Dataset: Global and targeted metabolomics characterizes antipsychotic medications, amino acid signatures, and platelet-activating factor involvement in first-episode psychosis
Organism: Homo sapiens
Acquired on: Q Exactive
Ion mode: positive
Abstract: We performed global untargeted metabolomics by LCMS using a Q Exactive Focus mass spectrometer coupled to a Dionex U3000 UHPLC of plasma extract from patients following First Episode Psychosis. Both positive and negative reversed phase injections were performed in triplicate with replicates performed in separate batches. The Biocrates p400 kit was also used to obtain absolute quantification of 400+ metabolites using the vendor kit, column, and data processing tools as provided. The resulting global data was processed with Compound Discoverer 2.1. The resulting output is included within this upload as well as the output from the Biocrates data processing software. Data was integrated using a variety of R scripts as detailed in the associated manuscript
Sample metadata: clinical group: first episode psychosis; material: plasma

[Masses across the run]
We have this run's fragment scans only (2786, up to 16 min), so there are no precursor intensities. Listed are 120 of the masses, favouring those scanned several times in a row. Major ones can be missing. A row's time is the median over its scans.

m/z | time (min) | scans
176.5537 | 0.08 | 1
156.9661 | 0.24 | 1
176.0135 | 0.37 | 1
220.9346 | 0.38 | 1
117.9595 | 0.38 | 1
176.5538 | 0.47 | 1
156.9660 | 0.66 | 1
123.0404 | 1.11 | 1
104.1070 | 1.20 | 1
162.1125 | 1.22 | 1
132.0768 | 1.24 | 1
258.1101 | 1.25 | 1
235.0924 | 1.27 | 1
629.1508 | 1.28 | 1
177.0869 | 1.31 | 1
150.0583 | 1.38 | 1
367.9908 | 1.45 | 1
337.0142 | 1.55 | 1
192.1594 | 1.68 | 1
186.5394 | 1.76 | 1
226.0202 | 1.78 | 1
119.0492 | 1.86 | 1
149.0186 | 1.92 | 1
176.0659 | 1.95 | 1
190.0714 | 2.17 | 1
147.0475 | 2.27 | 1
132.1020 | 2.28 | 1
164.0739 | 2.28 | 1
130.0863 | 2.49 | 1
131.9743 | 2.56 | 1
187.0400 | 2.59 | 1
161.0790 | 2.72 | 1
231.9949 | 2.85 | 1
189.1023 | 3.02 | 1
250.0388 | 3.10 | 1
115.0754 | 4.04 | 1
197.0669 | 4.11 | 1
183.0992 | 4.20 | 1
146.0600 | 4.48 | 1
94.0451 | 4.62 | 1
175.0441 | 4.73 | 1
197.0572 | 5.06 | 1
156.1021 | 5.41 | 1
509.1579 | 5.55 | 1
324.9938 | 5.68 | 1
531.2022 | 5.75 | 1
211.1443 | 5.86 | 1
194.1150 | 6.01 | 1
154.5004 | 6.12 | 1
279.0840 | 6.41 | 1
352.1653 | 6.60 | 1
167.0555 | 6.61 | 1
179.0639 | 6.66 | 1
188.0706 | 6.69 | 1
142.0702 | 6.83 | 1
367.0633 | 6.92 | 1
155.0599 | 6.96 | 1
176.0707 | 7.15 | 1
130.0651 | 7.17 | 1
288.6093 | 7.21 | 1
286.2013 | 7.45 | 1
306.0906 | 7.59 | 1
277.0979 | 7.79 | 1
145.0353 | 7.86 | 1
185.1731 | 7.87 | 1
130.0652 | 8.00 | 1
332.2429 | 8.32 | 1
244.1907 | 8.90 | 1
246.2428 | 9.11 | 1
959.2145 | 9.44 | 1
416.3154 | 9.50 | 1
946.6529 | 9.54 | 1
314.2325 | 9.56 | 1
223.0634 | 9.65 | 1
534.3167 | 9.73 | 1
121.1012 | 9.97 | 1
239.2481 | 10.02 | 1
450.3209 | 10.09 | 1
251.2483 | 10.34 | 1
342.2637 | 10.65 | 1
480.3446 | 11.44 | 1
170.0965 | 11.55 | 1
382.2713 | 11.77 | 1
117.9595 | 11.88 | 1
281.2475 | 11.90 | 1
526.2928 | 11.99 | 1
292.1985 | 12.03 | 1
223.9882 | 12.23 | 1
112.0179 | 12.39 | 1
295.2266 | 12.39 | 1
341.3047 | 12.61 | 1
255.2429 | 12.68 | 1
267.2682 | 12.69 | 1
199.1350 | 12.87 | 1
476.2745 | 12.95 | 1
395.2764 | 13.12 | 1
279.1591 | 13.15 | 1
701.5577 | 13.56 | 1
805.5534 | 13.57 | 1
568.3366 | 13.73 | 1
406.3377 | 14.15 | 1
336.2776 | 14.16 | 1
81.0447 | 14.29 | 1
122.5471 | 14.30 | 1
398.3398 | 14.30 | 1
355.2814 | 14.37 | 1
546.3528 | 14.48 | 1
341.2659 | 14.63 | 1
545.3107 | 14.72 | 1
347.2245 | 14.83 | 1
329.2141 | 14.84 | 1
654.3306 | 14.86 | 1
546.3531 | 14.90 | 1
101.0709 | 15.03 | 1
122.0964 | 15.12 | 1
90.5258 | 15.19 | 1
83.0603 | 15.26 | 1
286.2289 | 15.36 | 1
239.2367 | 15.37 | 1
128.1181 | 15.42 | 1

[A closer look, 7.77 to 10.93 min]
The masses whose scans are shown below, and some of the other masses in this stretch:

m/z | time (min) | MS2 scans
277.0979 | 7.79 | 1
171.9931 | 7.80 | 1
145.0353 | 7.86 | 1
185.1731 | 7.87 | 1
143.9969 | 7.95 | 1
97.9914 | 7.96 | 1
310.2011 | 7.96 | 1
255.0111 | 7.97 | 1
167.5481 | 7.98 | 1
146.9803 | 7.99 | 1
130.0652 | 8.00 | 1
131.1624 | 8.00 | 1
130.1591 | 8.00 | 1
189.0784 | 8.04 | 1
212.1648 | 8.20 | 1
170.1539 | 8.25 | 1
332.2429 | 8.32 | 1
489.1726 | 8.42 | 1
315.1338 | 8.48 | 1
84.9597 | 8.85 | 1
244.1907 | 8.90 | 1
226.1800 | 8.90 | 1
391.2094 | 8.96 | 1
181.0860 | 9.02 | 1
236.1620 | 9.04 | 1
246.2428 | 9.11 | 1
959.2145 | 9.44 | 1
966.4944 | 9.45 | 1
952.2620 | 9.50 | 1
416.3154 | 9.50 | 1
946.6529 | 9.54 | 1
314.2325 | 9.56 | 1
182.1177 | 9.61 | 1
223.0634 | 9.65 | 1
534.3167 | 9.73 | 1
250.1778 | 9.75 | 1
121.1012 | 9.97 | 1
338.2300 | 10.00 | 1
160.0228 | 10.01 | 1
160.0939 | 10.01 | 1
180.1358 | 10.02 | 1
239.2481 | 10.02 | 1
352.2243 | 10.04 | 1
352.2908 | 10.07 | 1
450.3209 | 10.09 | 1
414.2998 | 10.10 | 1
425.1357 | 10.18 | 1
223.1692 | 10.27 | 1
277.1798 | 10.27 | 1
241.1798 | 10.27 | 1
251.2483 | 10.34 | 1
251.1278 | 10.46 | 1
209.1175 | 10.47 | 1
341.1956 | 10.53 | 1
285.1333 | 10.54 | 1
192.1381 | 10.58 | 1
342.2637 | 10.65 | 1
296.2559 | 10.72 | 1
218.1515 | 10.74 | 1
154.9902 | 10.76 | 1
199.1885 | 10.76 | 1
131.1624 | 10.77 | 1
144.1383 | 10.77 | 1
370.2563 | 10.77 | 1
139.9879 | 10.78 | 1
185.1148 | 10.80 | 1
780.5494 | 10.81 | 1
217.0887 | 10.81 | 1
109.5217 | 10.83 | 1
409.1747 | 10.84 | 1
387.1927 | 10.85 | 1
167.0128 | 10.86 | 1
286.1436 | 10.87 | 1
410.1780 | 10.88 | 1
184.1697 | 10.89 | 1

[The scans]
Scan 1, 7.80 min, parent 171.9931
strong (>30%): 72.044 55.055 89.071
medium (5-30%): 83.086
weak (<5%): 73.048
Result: Unknown.

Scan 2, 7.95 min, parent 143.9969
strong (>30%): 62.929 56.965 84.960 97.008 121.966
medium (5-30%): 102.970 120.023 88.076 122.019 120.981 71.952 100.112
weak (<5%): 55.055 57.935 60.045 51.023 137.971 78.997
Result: Likely inorganic or metal-containing ion. Estimated probability 0.80.

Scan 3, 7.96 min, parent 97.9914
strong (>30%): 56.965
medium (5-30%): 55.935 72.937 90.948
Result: Likely inorganic or metal-containing ion. Estimated probability 0.80.

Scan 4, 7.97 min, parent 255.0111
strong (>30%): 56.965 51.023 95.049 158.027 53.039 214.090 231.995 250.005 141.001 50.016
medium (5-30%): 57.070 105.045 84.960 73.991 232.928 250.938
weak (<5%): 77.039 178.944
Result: Low-mass fragments fit 53.039 C4H5+, 51.023 C4H3+.

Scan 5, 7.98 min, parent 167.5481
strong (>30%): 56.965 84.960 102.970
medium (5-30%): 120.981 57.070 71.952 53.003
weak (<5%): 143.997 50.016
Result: Likely inorganic or metal-containing ion. Estimated probability 0.80.

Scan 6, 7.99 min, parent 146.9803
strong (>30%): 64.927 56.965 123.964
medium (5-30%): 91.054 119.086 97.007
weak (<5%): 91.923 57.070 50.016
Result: Likely inorganic or metal-containing ion. Estimated probability 0.80.

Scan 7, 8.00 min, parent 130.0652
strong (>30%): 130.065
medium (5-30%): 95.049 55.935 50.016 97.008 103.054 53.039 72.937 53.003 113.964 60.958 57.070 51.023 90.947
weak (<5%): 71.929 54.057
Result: Ion formula C9H8N+; adduct and structure open. May be an in-source fragment.

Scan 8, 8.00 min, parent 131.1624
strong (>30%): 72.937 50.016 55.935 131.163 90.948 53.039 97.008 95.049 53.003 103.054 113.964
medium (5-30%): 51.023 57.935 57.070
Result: Best ion formula, uncertain: C8H20N+. What was isolated is the M+1 isotope of that ion.

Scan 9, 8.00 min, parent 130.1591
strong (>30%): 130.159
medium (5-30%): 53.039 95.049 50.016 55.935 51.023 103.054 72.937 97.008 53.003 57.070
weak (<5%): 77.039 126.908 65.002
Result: Ion formula C8H20N+; adduct and structure open. A better scan would help confirm this.

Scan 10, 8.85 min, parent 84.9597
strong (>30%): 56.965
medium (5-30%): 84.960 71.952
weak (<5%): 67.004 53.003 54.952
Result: Likely inorganic or metal-containing ion. Estimated probability 0.80.

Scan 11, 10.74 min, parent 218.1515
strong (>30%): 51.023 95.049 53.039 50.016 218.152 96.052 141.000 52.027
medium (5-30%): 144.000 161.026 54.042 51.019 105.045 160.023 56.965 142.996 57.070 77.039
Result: Low-mass fragments fit 95.049 C6H7O+, 57.070 C4H9+, 53.039 C4H5+, 51.023 C4H3+.

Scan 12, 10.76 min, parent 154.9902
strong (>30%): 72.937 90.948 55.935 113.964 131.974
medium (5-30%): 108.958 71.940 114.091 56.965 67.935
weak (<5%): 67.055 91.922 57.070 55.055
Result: Likely inorganic or metal-containing ion. Estimated probability 0.80.

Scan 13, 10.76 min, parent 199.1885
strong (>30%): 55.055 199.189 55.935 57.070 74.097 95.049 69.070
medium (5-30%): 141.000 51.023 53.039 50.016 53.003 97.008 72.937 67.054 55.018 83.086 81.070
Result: C12H24NO+; most likely C12H23NO as [M+H]+. No structure assigned. What was isolated is the M+1 isotope of that ion. Estimated probability 0.92.

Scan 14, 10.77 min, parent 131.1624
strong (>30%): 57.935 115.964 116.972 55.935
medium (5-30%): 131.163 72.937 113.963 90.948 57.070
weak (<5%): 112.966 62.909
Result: Likely inorganic or metal-containing ion. Estimated probability 0.80.

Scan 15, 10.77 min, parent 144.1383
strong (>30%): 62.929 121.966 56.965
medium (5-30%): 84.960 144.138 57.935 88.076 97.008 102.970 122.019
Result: Ion formula C8H18NO+; adduct and structure open. Some main peaks are unassigned, so the spectrum may be mixed.

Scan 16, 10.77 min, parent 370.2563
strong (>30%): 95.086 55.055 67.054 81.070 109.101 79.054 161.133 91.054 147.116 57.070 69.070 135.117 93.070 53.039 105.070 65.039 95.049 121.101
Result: Low-mass fragments fit 161.133 C12H17+, 147.116 C11H15+, 135.117 C10H15+, 121.101 C9H13+, 109.101 C8H13+, 105.070 C8H9+, 95.086 C7H11+, 95.049 C6H7O+, 93.070 C7H9+, 91.054 C7H7+, 81.070 C6H9+, 79.054 C6H7+, 69.070 C5H9+, 67.054 C5H7+, 65.039 C5H5+, 57.070 C4H9+, 55.055 C4H7+, 53.039 C4H5+. Often a marker: 91.054 (benzyl or tropylium); isomers are possible. Formula candidates: C24H36NS+ 0.18.

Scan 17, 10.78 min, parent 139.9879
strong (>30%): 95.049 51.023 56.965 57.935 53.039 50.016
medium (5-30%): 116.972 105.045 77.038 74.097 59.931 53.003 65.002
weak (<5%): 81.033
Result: Unassigned.

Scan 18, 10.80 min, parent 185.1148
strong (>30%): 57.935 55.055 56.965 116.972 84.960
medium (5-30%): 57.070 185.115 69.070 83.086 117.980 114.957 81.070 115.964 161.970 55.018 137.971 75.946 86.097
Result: Low-mass fragments fit 57.070 C4H9+.

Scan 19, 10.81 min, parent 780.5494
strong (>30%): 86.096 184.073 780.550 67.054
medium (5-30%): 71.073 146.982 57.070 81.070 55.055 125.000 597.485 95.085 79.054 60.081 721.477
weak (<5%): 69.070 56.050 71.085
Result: Tentatively the lipid PC 36:5 (C44H78NO8P, [M+H]+). Estimated probability 0.67.
Peaks:
  780.550 = C44H79NO8P+ precursor
  597.485 = C32H70O7P+ (C12H9NO lost)
  184.073 = C5H15NO4P+
  125.000 = C2H6O4P+
  95.085 = C7H11+
  86.096 = C5H12N+
  81.070 = C6H9+
  79.054 = C6H7+
  69.070 = C5H9+
  67.054 = C5H7+
  60.081 = C3H10N+
  57.070 = C4H9+
  56.050 = C3H6N+
  55.055 = C4H7+

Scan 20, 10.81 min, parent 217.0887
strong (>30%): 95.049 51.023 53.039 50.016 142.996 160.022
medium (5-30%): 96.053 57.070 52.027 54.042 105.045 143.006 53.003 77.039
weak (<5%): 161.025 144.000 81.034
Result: Low-mass fragments fit 95.049 C6H7O+, 57.070 C4H9+, 53.039 C4H5+, 51.023 C4H3+. Formula candidates: C10H17O3S+ 0.19.

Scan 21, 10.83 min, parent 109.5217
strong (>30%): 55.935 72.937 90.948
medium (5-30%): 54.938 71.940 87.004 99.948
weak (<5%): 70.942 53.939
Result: Likely inorganic or metal-containing ion. Estimated probability 0.80.

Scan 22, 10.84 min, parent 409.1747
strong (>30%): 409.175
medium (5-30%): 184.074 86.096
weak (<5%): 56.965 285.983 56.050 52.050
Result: Low-mass fragments fit 86.096 C5H12N+, 56.050 C3H6N+. Formula candidates: C23H25N2O5+ 0.11.

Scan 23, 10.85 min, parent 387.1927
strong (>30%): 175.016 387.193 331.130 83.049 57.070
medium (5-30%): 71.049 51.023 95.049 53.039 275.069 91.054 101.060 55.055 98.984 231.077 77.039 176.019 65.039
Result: Best ion formula, uncertain: C21H27N2O5+. Estimated probability 0.75.
Peaks:
  387.193 = C21H27N2O5+ precursor
  231.077 = C12H11N2O3+ (C9H16O2 lost)
  101.060 = C5H9O2+
  95.049 = C6H7O+
  91.054 = C7H7+
  83.049 = C5H7O+
  77.039 = C6H5+
  71.049 = C4H7O+
  65.039 = C5H5+
  57.070 = C4H9+
  55.055 = C4H7+
  53.039 = C4H5+
  51.023 = C4H3+

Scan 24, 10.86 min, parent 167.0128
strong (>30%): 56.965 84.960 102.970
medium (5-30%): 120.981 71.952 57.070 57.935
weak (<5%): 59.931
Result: Likely inorganic or metal-containing ion. Estimated probability 0.80.

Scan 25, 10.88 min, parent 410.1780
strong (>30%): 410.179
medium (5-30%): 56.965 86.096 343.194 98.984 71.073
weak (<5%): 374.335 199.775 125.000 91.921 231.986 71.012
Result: Low-mass fragments fit 86.096 C5H12N+, 71.012 C3H3O2+. Often a marker: 86.096 (leucine or isoleucine immonium); isomers are possible.

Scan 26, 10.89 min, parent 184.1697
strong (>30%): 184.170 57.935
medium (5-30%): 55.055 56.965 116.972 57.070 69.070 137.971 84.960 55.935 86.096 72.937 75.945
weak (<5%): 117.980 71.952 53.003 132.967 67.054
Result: Best ion formula, uncertain: C11H22NO+.

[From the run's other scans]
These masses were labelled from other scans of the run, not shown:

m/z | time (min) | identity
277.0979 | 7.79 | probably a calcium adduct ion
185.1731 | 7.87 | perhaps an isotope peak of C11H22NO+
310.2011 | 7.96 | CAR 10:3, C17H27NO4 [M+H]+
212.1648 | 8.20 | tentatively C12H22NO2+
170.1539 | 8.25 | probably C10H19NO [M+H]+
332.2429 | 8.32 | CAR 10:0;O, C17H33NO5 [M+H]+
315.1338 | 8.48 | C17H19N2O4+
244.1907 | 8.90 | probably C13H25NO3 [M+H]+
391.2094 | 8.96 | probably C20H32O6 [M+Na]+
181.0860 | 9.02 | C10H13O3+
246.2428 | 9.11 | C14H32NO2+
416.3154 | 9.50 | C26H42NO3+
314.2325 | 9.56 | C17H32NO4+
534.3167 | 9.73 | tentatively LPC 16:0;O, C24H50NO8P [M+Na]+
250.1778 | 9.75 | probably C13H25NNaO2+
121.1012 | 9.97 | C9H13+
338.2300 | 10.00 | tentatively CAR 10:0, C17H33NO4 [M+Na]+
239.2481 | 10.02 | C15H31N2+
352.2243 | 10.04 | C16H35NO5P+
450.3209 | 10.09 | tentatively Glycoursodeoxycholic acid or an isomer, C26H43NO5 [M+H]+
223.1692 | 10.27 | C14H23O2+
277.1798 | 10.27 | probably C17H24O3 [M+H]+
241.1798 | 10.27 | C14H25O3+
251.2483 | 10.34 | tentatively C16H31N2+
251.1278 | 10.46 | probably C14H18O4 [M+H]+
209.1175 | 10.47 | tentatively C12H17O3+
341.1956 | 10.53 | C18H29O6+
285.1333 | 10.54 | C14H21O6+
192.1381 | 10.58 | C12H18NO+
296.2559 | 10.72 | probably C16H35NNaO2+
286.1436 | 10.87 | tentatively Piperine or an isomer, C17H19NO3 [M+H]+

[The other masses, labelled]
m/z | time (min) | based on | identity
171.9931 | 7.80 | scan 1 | no label
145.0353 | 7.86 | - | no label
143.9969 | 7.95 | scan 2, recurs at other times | probably an inorganic or metal-containing ion (perhaps background, or a peak's tail)
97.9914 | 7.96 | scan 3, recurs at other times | probably an inorganic or metal-containing ion (perhaps background, or a peak's tail)
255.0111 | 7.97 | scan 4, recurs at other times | no label (perhaps background, or a peak's tail)
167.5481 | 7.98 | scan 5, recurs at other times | probably an inorganic or metal-containing ion (perhaps background, or a peak's tail)
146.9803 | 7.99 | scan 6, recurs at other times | probably an inorganic or metal-containing ion (perhaps background, or a peak's tail)
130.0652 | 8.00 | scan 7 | probably C9H8N+
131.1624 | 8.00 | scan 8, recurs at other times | perhaps an isotope peak of C8H20N+ (perhaps background, or a peak's tail)
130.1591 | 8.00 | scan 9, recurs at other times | probably C8H20N+ (perhaps background, or a peak's tail)
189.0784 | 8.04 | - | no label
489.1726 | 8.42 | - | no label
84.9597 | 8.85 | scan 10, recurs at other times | probably an inorganic or metal-containing ion (perhaps background, or a peak's tail)
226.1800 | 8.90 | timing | probably [M+H-H2O]+ of the molecule that gives 244.1907 (C13H25NO3)
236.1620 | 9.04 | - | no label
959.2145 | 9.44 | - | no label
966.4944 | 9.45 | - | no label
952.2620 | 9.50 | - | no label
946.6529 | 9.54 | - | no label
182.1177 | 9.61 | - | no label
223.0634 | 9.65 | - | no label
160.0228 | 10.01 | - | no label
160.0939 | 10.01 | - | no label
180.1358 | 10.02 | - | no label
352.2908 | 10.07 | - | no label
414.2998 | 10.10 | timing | probably [M+H-2H2O]+ of the molecule that gives 450.3209 (tentatively Glycoursodeoxycholic acid or an isomer)
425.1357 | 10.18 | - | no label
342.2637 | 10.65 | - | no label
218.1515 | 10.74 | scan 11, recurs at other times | no label (perhaps background, or a peak's tail)
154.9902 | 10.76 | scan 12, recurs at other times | probably an inorganic or metal-containing ion (perhaps background, or a peak's tail)
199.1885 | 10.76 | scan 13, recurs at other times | perhaps an isotope peak of C12H24NO+ (perhaps background, or a peak's tail)
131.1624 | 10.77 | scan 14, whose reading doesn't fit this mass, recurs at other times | no label (perhaps background, or a peak's tail)
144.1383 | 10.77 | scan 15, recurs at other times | probably C8H18NO+ (the spectrum may be mixed) (perhaps background, or a peak's tail)
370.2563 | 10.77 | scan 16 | no label
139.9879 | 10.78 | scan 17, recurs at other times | no label (perhaps background, or a peak's tail)
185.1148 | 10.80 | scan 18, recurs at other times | no label (perhaps background, or a peak's tail)
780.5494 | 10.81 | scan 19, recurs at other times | tentatively PC 36:5, C44H78NO8P [M+H]+ (perhaps background, or a peak's tail)
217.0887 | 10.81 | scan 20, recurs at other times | no label (perhaps background, or a peak's tail)
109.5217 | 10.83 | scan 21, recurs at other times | probably an inorganic or metal-containing ion (perhaps background, or a peak's tail)
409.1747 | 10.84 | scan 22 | no label
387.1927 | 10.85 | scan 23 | tentatively C21H27N2O5+
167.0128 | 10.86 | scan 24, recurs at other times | probably an inorganic or metal-containing ion (perhaps background, or a peak's tail)
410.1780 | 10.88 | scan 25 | no label
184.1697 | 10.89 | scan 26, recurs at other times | tentatively C11H22NO+ (perhaps background, or a peak's tail)

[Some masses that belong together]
- At 8.90 min, 2 masses probably come from one molecule, C13H25NO3: 244.1907 [M+H]+ and 226.1800 [M+H-H2O]+.
- At 10.09 min, 2 masses probably come from one molecule, tentatively Glycoursodeoxycholic acid or an isomer (C26H43NO5): 450.3209 [M+H]+ and 414.2998 [M+H-2H2O]+.